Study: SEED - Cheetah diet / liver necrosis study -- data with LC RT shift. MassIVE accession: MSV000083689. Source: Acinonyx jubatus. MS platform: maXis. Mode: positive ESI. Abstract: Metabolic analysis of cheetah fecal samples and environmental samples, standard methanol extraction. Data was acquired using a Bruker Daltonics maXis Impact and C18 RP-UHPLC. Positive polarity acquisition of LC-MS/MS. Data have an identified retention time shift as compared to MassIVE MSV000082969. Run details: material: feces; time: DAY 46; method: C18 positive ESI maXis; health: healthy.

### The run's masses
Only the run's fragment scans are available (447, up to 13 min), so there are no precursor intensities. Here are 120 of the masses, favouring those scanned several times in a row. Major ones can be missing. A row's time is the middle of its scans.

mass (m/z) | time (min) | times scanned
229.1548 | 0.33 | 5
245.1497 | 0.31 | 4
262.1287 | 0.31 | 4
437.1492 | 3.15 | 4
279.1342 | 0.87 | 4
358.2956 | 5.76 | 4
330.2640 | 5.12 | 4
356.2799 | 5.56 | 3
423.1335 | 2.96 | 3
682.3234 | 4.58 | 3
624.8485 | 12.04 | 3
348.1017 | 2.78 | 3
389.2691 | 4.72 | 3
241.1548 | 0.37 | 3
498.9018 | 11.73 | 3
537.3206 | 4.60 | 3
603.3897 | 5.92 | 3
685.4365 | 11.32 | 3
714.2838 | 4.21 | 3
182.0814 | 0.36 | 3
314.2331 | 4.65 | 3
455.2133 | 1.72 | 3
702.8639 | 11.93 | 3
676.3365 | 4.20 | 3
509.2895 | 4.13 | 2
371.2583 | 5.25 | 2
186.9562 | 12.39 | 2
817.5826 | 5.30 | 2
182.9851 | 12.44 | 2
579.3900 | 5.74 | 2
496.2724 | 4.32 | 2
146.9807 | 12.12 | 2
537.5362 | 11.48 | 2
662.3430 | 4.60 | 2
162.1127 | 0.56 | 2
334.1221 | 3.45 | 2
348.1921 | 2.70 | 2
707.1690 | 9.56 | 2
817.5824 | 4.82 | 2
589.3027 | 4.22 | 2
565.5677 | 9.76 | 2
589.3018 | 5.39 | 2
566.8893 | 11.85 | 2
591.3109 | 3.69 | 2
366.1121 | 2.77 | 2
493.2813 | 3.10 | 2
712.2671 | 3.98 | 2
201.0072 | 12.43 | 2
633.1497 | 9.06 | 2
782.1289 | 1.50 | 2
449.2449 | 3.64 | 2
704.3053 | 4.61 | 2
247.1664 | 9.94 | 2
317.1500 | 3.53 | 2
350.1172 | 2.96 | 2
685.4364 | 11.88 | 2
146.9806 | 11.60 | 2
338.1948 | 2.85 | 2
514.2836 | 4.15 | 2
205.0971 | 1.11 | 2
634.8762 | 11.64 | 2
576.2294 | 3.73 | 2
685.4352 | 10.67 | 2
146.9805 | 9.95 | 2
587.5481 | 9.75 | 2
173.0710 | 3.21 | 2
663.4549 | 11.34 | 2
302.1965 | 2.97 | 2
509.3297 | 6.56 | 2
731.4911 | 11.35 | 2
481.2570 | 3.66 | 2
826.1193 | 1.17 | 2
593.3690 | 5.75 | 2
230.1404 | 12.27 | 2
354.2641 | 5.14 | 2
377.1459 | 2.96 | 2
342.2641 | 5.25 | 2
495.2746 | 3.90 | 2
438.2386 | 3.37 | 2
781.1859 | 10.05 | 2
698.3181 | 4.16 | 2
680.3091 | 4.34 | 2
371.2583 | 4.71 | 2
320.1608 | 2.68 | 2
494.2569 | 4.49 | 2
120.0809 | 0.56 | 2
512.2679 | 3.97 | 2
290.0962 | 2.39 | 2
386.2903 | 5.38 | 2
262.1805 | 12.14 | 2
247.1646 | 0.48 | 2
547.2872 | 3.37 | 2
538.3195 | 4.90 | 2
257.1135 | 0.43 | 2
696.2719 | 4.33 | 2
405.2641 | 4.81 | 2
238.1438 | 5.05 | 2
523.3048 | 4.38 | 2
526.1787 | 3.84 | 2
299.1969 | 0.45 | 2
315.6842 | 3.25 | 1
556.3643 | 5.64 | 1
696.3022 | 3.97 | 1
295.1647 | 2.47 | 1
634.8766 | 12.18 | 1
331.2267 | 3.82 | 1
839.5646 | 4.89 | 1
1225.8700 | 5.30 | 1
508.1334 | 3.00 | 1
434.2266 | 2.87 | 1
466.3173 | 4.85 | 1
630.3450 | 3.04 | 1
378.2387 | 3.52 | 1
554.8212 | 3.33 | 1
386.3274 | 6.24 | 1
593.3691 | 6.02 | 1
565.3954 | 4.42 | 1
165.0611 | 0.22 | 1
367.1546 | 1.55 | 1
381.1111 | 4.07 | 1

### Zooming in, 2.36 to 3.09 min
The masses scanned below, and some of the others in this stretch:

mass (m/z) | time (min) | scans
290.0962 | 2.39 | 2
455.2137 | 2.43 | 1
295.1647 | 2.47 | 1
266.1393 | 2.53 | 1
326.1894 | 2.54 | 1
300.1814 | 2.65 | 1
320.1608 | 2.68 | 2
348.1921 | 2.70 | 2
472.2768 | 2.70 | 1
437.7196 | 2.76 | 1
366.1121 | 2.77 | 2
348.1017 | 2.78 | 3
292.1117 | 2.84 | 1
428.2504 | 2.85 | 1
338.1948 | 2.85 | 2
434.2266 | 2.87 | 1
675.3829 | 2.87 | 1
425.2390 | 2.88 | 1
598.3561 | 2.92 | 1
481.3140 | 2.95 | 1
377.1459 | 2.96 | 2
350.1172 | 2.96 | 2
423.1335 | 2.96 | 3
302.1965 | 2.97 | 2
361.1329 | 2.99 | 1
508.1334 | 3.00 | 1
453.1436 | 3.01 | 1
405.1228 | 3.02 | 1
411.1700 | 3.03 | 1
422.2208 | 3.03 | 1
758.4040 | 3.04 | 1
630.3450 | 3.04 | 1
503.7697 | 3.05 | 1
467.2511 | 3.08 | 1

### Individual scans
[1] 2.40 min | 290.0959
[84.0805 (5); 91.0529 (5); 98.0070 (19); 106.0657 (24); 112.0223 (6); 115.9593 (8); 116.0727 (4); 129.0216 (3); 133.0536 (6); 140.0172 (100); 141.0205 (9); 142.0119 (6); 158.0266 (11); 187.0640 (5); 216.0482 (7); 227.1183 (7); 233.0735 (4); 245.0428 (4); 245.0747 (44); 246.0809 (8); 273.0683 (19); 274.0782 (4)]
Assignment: Tentative composition C14H16N3O2S+.
Peak formulas, by exact mass: 84.0805 = C5H10N+; 98.0070 = C4H4NS+; 106.0657 = C7H8N+; 112.0223 = C5H6NS+; 140.0172 = C6H6NOS+; 158.0266 = C6H8NO2S+; 216.0482 = C12H10NOS+ (loss of C2H6N2O); 227.1183 = C14H15N2O+ (loss of HNOS); 245.0747 = C13H13N2OS+ (loss of CH3NO)

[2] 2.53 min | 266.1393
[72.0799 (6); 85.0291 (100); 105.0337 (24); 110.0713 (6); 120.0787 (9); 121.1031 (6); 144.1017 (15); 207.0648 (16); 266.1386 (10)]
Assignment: The ion is C14H20NO4+. Likely class: Benzene and substituted derivatives.
Peak formulas, by exact mass: 72.0799 = C4H10N+; 85.0291 = C4H5O2+; 105.0337 = C7H5O+; 144.1017 = C7H14NO2+; 207.0648 = C11H11O4+ (loss of C3H9N); 266.1386 = C14H20NO4+ (precursor)

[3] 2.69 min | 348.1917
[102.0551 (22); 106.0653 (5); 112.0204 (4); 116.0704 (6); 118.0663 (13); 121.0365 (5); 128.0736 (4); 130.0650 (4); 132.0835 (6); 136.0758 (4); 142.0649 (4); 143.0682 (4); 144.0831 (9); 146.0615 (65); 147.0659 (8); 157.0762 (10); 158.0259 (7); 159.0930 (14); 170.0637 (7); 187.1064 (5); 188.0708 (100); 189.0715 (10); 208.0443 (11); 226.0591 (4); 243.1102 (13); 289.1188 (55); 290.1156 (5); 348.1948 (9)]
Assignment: Tentative composition C18H26N3O4+. This ion alone may not settle the call.
Peak formulas, by exact mass: 102.0551 = C4H8NO2+; 106.0653 = C7H8N+; 116.0704 = C5H10NO2+; 136.0758 = C8H10NO+; 157.0762 = C10H9N2+; 188.0708 = C11H10NO2+; 289.1188 = C15H17N2O4+ (loss of C3H9N); 348.1948 = C18H26N3O4+ (precursor)

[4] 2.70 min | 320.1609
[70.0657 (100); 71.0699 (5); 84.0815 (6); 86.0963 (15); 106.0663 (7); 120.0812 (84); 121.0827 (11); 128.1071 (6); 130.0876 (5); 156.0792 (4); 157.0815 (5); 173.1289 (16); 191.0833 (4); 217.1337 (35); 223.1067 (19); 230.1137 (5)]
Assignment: [M+H]+ of C16H21N3O4; probably Pro-Phe-Gly, O=C(O)CNC(=O)C(Cc1ccccc1)NC(=O)C1CCCN1 or a near isomer. Likely class: Polypeptides.
Peak formulas, by exact mass: 70.0657 = C4H8N+; 84.0815 = C5H10N+; 86.0963 = C5H12N+; 120.0812 = C8H10N+; 128.1071 = C7H14NO+; 173.1289 = C8H17N2O2+; 217.1337 = C13H17N2O+; 230.1137 = C9H16N3O4+ (loss of C7H6)

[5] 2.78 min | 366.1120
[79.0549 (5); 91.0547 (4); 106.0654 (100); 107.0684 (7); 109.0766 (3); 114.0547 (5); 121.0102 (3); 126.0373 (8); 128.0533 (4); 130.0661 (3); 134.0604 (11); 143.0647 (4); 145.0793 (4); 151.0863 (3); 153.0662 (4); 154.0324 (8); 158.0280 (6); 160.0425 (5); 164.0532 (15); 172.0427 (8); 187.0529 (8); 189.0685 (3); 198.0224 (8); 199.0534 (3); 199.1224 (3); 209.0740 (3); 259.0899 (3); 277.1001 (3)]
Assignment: Likely formula C16H19N3O5S ([M+H]+, ion C16H20N3O5S+).
Ranked candidates for C16H19N3O5S [M+H]+: CC1=C(C(=O)O)NC(C(NC(=O)C(N)c2ccccc2)C(=O)O)SC1, p=24%; CC1CSC2C(NC(=O)C(N)c3ccccc3)C(=O)N2C1(O)C(=O)O, p=4%; other, p=72%
Peak formulas, by exact mass: 79.0549 = C6H7+; 91.0547 = C7H7+; 106.0654 = C7H8N+; 114.0547 = C5H8NO2+; 126.0373 = C6H8NS+; 134.0604 = C8H8NO+; 145.0793 = C6H13N2S+; 154.0324 = C7H8NOS+; 158.0280 = C6H8NO2S+; 160.0425 = C6H10NO2S+; 164.0532 = C9H10NS+; 172.0427 = C7H10NO2S+; 187.0529 = C7H11N2O2S+; 198.0224 = C8H8NO3S+

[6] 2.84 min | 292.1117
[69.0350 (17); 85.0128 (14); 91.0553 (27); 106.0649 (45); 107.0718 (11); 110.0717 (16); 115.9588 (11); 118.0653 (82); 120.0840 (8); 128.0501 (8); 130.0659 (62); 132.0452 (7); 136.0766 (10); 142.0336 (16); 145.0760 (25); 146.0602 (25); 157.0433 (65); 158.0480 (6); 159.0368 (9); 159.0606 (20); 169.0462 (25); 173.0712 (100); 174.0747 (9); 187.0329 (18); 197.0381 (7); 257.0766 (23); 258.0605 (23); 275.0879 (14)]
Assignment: Likely formula C14H17N3O2S ([M+H]+, ion C14H18N3O2S+).
Ranked candidates for C14H17N3O2S [M+H]+: Fasudil, O=S(=O)(c1cccc2cnccc12)N1CCCNCC1, p=11%; other, p=89%
Peak formulas, by exact mass: 91.0553 = C7H7+; 106.0649 = C7H8N+; 110.0717 = C5H8N3+; 118.0653 = C8H8N+; 128.0501 = C9H6N+; 130.0659 = C9H8N+; 132.0452 = C8H6NO+; 136.0766 = C8H10NO+; 145.0760 = C9H9N2+; 146.0602 = C9H8NO+; 157.0433 = C6H9N2OS+; 173.0712 = C10H9N2O+; 187.0329 = C10H7N2S+; 197.0381 = C8H9N2O2S+ (loss of C6H9N)

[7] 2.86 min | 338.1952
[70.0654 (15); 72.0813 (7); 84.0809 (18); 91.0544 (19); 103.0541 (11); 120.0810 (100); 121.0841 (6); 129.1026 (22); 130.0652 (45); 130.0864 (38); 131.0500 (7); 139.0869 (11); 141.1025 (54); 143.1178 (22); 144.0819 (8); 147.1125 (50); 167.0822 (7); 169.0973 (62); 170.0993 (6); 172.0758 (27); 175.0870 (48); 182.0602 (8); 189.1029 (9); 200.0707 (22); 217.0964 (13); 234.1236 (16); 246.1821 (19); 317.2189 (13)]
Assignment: Fragments with one fitting formula: 147.1125 C6H15N2O2+, 141.1025 C7H13N2O+, 139.0869 C7H11N2O+, 130.0864 C6H12NO2+, 130.0652 C9H8N+, 129.1026 C6H13N2O+, 120.0810 C8H10N+, 103.0541 C8H7+, 91.0544 C7H7+, 84.0809 C5H10N+, 72.0813 C4H10N+, 70.0654 C4H8N+. Commonly read as 130.0652 (indole methylene), 120.0810 (phenylalanine immonium), 91.0544 (benzyl or tropylium), though other structures fit. No confident formula. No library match.

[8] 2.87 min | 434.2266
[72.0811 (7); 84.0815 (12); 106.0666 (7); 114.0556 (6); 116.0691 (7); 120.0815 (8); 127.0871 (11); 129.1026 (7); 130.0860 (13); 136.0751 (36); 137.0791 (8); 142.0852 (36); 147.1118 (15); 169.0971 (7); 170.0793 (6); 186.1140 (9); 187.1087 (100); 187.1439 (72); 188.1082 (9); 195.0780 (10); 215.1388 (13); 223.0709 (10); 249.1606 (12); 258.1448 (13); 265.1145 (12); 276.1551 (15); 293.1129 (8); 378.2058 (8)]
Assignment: Fragments with one fitting formula: 169.0971 C8H13N2O2+, 129.1026 C6H13N2O+, 127.0871 C6H11N2O+, 120.0815 C8H10N+, 114.0556 C5H8NO2+, 84.0815 C5H10N+, 72.0811 C4H10N+. No confident formula. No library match.

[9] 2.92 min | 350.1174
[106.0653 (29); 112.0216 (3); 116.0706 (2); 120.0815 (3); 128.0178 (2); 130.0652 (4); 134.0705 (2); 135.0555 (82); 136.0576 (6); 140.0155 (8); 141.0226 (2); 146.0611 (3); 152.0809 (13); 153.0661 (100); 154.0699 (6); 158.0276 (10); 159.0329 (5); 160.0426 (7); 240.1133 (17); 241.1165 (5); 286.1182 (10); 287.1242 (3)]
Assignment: Tentative formulas, best first: C16H20N3O4S+ 0.64. If right, neutral C16H19N3O4S, [M+H]+. If C16H20N3O4S+: fragment formulas: 286.1182 C15H16N3O3+, 240.1133 C14H14N3O+, 160.0426 C6H10NO2S+, 158.0276 C6H8NO2S+, 153.0661 C7H9N2O2+, 135.0555 C7H7N2O+, 106.0653 C7H8N+. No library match.

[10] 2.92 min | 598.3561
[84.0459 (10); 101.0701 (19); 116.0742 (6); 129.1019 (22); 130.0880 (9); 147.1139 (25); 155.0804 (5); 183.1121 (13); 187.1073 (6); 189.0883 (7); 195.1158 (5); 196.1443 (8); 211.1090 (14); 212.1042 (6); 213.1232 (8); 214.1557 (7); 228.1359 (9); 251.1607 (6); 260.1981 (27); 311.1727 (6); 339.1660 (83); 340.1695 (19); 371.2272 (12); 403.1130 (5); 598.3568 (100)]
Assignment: Likely formula C27H47N7O8 ([M+H]+, ion C27H48N7O8+).
Ranked candidates for C27H47N7O8 [M+H]+: CC(C)CC(NC(=O)C(CCC(N)=O)NC(=O)C(NC(=O)C1CCC(=O)N1)C(C)C)C(=O)NC(CCCCN)C(=O)O (in silico), p=8%; CCC(C)C(NC(=O)C(CCC(N)=O)NC(=O)C(NC(=O)C1CCC(=O)N1)C(C)C)C(=O)NC(CCCCN)C(=O)O (in silico), p=5%; other, p=87%
Peak formulas, by exact mass: 129.1019 = C6H13N2O+; 147.1139 = C6H15N2O2+; 187.1073 = C8H15N2O3+; 189.0883 = C8H9N6+; 196.1443 = C10H18N3O+; 211.1090 = C10H15N2O3+; 213.1232 = C10H17N2O3+; 214.1557 = C10H20N3O2+; 260.1981 = C12H26N3O3+; 311.1727 = C14H23N4O4+; 339.1660 = C15H23N4O5+; 598.3568 = C27H48N7O8+ (precursor)

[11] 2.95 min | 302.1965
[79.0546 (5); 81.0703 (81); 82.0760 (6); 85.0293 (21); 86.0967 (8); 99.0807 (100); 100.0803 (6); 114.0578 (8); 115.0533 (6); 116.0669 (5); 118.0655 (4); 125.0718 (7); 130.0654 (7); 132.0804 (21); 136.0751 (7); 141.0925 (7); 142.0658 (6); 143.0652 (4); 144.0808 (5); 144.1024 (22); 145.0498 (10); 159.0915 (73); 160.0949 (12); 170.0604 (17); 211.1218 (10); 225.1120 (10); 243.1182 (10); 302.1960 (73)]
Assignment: Likely formula C15H27NO5 ([M+H]+, ion C15H28NO5+).
Peak formulas, by exact mass: 79.0546 = C6H7+; 81.0703 = C6H9+; 85.0293 = C4H5O2+; 86.0967 = C5H12N+; 99.0807 = C6H11O+; 118.0655 = C8H8N+; 130.0654 = C9H8N+; 132.0804 = C9H10N+; 136.0751 = C8H10NO+; 142.0658 = C10H8N+; 144.0808 = C10H10N+; 144.1024 = C7H14NO2+; 145.0498 = C6H9O4+; 225.1120 = C12H17O4+; 302.1960 = C15H28NO5+ (precursor)

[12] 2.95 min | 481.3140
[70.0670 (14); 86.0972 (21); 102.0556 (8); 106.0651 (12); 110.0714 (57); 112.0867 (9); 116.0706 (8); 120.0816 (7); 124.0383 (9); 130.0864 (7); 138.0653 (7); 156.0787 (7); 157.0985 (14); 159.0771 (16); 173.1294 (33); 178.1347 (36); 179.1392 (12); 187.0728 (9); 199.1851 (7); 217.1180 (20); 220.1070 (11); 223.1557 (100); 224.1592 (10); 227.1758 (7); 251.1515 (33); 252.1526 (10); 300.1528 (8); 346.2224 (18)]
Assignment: Fragments with one fitting formula: 159.0771 C6H11N2O3+, 130.0864 C6H12NO2+, 120.0816 C8H10N+, 116.0706 C5H10NO2+, 112.0867 C5H10N3+, 110.0714 C5H8N3+, 106.0651 C7H8N+, 102.0556 C4H8NO2+, 86.0972 C5H12N+. Commonly read as 110.0714 (histidine immonium), 86.0972 (leucine or isoleucine immonium), though other structures fit. Tentative formulas, best first: C23H41N6O5+ 0.08. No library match.

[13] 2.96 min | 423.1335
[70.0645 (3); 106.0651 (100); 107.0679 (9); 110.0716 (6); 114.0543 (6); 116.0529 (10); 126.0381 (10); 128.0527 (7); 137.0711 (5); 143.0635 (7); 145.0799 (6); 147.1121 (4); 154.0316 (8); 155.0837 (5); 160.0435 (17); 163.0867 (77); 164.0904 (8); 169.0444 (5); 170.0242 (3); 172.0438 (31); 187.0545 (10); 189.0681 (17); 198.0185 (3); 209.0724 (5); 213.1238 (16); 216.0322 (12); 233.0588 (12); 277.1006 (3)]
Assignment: Likely formula C18H22N4O6S ([M+H]+, ion C18H23N4O6S+).
Peak formulas, by exact mass: 106.0651 = C7H8N+; 110.0716 = C5H8N3+; 114.0543 = C5H8NO2+; 116.0529 = C5H10NS+; 126.0381 = C6H8NS+; 128.0527 = C6H10NS+; 137.0711 = C7H9N2O+; 143.0635 = C6H11N2S+; 145.0799 = C6H13N2S+; 154.0316 = C7H8NOS+; 160.0435 = C6H10NO2S+; 163.0867 = C9H11N2O+; 213.1238 = C10H17N2O3+; 233.0588 = C8H13N2O4S+

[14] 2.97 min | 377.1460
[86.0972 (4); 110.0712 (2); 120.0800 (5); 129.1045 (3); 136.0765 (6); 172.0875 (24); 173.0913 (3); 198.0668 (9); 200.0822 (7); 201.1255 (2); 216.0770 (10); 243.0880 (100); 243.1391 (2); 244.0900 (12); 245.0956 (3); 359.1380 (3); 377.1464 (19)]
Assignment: C17H20N4O6, seen as [M+H]+; assigned to Riboflavin, Cc1cc2nc3c(=O)[nH]c(=O)nc-3n(CC(O)C(O)C(O)CO)c2cc1C. Likely class: Pteridines and derivatives.
Ranked candidates for C17H20N4O6 [M+H]+: Riboflavin, Cc1cc2nc3c(=O)[nH]c(=O)nc-3n(CC(O)C(O)C(O)CO)c2cc1C, p=93%; other, p=7%
Peak formulas, by exact mass: 86.0972 = C5H12N+; 120.0800 = C8H10N+; 136.0765 = C8H10NO+; 172.0875 = C10H10N3+; 198.0668 = C11H8N3O+; 200.0822 = C11H10N3O+; 216.0770 = C11H10N3O2+; 243.0880 = C12H11N4O2+ (*n1c2nc(=O)[nH]c(=O)c-2nc2cc(C)c(C)cc21); 377.1464 = C17H21N4O6+ (precursor)

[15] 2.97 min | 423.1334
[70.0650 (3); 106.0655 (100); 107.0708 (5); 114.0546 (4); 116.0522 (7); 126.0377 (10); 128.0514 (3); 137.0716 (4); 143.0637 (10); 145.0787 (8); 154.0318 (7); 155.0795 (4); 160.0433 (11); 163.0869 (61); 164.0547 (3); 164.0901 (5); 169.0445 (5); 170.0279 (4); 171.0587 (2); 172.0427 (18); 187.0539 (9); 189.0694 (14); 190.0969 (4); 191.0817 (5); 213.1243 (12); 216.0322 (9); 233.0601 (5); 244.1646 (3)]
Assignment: Likely formula C18H22N4O6S ([M+H]+, ion C18H23N4O6S+).
Peak formulas, by exact mass: 106.0655 = C7H8N+; 116.0522 = C5H10NS+; 126.0377 = C6H8NS+; 137.0716 = C7H9N2O+; 143.0637 = C6H11N2S+; 145.0787 = C6H13N2S+; 154.0318 = C7H8NOS+; 160.0433 = C6H10NO2S+; 163.0869 = C9H11N2O+; 170.0279 = C7H8NO2S+; 172.0427 = C7H10NO2S+; 191.0817 = C10H11N2O2+; 213.1243 = C10H17N2O3+; 216.0322 = C8H10NO4S+

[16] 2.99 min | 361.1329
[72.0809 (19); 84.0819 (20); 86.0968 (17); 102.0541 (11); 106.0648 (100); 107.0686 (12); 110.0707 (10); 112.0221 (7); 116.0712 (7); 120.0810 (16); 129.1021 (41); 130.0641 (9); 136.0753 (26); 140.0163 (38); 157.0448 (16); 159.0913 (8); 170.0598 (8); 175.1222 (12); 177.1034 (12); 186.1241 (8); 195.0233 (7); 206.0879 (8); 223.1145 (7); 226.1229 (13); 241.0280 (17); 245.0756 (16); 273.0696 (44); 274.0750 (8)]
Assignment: Tentative formulas, best first: C17H21N4O3S+ 0.53. If right, neutral C17H20N4O3S, [M+H]+. If C17H21N4O3S+: fragments: 273.0696 C14H13N2O2S+, 245.0756 C13H13N2OS+, 226.1229 C15H16NO+, 223.1145 C13H19OS+, 186.1241 C8H16N3O2+, 177.1034 C10H13N2O+, 175.1222 C11H15N2+, 159.0913 C10H11N2+, 140.0163 C6H6NOS+, 136.0753 C8H10NO+, 129.1021 C6H13N2O+, 120.0810 C8H10N+, 116.0712 C5H10NO2+, 112.0221 C5H6NS+, 110.0707 C5H8N3+, 106.0648 C7H8N+, 86.0968 C5H12N+, 72.0809 C4H10N+. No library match.

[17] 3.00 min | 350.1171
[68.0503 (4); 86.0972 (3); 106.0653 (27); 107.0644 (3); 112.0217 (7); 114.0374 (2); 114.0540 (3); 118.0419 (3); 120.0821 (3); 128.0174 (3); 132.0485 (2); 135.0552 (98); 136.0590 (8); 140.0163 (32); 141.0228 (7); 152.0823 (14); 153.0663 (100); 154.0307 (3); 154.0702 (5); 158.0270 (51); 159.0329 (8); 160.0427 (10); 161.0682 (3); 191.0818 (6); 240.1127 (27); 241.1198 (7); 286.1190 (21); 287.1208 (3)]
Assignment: Tentative formulas, best first: C16H20N3O4S+ 0.83. If right, neutral C16H19N3O4S, [M+H]+. If C16H20N3O4S+: assigned product ions: 286.1190 C15H16N3O3+, 240.1127 C14H14N3O+, 191.0818 C10H11N2O2+, 160.0427 C6H10NO2S+, 158.0270 C6H8NO2S+, 153.0663 C7H9N2O2+, 152.0823 C7H10N3O+, 141.0228 C3H9O4S+, 140.0163 C6H6NOS+, 135.0552 C7H7N2O+, 112.0217 C5H6NS+, 106.0653 C7H8N+, 68.0503 C4H6N+. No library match.

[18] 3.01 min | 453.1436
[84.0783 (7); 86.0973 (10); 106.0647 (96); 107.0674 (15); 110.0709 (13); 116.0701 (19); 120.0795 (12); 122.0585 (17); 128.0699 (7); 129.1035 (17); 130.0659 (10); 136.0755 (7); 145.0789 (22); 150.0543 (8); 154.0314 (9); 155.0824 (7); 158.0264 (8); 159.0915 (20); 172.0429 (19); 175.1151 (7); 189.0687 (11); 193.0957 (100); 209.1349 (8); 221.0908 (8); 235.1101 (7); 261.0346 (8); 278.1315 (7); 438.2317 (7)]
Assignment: Fragments with one fitting formula: 159.0915 C10H11N2+, 130.0659 C9H8N+, 116.0701 C5H10NO2+, 110.0709 C5H8N3+, 106.0647 C7H8N+. Commonly read as 159.0915 (tryptophan immonium), though other structures fit. No confident formula. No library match.

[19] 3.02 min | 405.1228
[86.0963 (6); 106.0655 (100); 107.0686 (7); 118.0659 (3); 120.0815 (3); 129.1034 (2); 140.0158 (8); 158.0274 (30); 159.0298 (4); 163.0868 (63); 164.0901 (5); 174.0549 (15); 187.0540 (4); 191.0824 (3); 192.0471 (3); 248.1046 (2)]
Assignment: Likely formula C18H20N4O5S ([M+H]+, ion C18H21N4O5S+).
Ranked candidates for C18H20N4O5S [M+H]+: CC1=C(C(=O)O)N2C(=O)C(NC(=O)C(NC(=O)CN)c3ccccc3)C2SC1 (in silico), p=16%; CC1=C(C(=O)NCC(=O)O)N2C(=O)C(NC(=O)C(N)c3ccccc3)C2SC1 (in silico), p=4%; other, p=80%
Peak formulas, by exact mass: 86.0963 = C5H12N+; 106.0655 = C7H8N+; 140.0158 = C6H6NOS+; 158.0274 = C6H8NO2S+; 163.0868 = C9H11N2O+; 174.0549 = C10H8NO2+

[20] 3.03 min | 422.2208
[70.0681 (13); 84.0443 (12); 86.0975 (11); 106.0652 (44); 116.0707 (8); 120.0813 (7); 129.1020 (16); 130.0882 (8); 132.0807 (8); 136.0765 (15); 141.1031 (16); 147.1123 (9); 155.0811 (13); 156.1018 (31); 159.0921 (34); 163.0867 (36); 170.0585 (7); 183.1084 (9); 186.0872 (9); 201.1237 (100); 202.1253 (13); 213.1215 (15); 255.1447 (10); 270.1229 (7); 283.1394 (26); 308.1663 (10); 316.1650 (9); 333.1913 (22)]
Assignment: Fragments with one fitting formula: 159.0921 C10H11N2+, 156.1018 C8H14NO2+, 141.1031 C7H13N2O+, 136.0765 C8H10NO+, 132.0807 C9H10N+, 120.0813 C8H10N+, 116.0707 C5H10NO2+, 106.0652 C7H8N+, 84.0443 C4H6NO+. Commonly read as 159.0921 (tryptophan immonium), though other structures fit. No confident formula. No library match.

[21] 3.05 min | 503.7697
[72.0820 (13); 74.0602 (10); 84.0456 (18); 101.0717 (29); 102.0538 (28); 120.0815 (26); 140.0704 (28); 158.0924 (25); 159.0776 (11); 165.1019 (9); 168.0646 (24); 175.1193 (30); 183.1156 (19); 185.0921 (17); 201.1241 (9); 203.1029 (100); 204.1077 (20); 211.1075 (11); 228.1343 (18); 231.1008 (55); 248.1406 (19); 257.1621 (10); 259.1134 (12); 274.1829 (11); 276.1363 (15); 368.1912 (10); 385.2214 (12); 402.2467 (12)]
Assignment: Fragments with one fitting formula: 158.0924 C6H12N3O2+, 120.0815 C8H10N+, 101.0717 C4H9N2O+, 74.0602 C3H8NO+. Commonly read as 120.0815 (phenylalanine immonium), though other structures fit. No confident formula. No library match.

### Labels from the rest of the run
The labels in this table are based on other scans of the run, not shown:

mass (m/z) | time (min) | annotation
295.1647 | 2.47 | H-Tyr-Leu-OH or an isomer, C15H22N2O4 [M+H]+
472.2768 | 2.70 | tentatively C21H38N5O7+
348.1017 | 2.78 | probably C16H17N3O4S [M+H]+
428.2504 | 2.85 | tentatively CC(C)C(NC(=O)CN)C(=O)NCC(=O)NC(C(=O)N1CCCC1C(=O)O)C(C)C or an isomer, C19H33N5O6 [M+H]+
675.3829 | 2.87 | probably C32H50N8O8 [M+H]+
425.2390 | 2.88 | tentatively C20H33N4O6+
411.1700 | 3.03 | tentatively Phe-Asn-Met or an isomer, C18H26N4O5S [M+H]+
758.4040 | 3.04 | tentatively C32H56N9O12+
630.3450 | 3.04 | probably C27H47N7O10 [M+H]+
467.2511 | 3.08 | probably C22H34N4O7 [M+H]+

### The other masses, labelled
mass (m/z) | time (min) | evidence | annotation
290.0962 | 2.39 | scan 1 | tentatively C14H16N3O2S+
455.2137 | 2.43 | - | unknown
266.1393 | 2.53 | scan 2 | C14H20NO4+
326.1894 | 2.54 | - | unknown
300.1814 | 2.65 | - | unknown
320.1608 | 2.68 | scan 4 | likely Pro-Phe-Gly or an isomer, C16H21N3O4 [M+H]+
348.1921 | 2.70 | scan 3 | tentatively C18H26N3O4+
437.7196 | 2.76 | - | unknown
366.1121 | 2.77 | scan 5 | probably C16H19N3O5S [M+H]+
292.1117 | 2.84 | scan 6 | probably C14H17N3O2S [M+H]+
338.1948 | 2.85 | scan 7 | unknown
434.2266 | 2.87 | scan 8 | unknown
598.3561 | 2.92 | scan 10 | probably C27H47N7O8 [M+H]+
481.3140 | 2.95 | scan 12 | unknown
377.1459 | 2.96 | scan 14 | Riboflavin, C17H20N4O6 [M+H]+
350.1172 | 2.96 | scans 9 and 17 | unknown
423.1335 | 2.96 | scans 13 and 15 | probably C18H22N4O6S [M+H]+
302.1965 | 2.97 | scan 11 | probably C15H27NO5 [M+H]+
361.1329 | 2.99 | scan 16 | unknown
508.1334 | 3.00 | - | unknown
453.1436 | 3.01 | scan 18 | unknown
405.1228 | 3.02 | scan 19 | probably C18H20N4O5S [M+H]+
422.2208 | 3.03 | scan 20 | unknown
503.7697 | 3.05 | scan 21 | unknown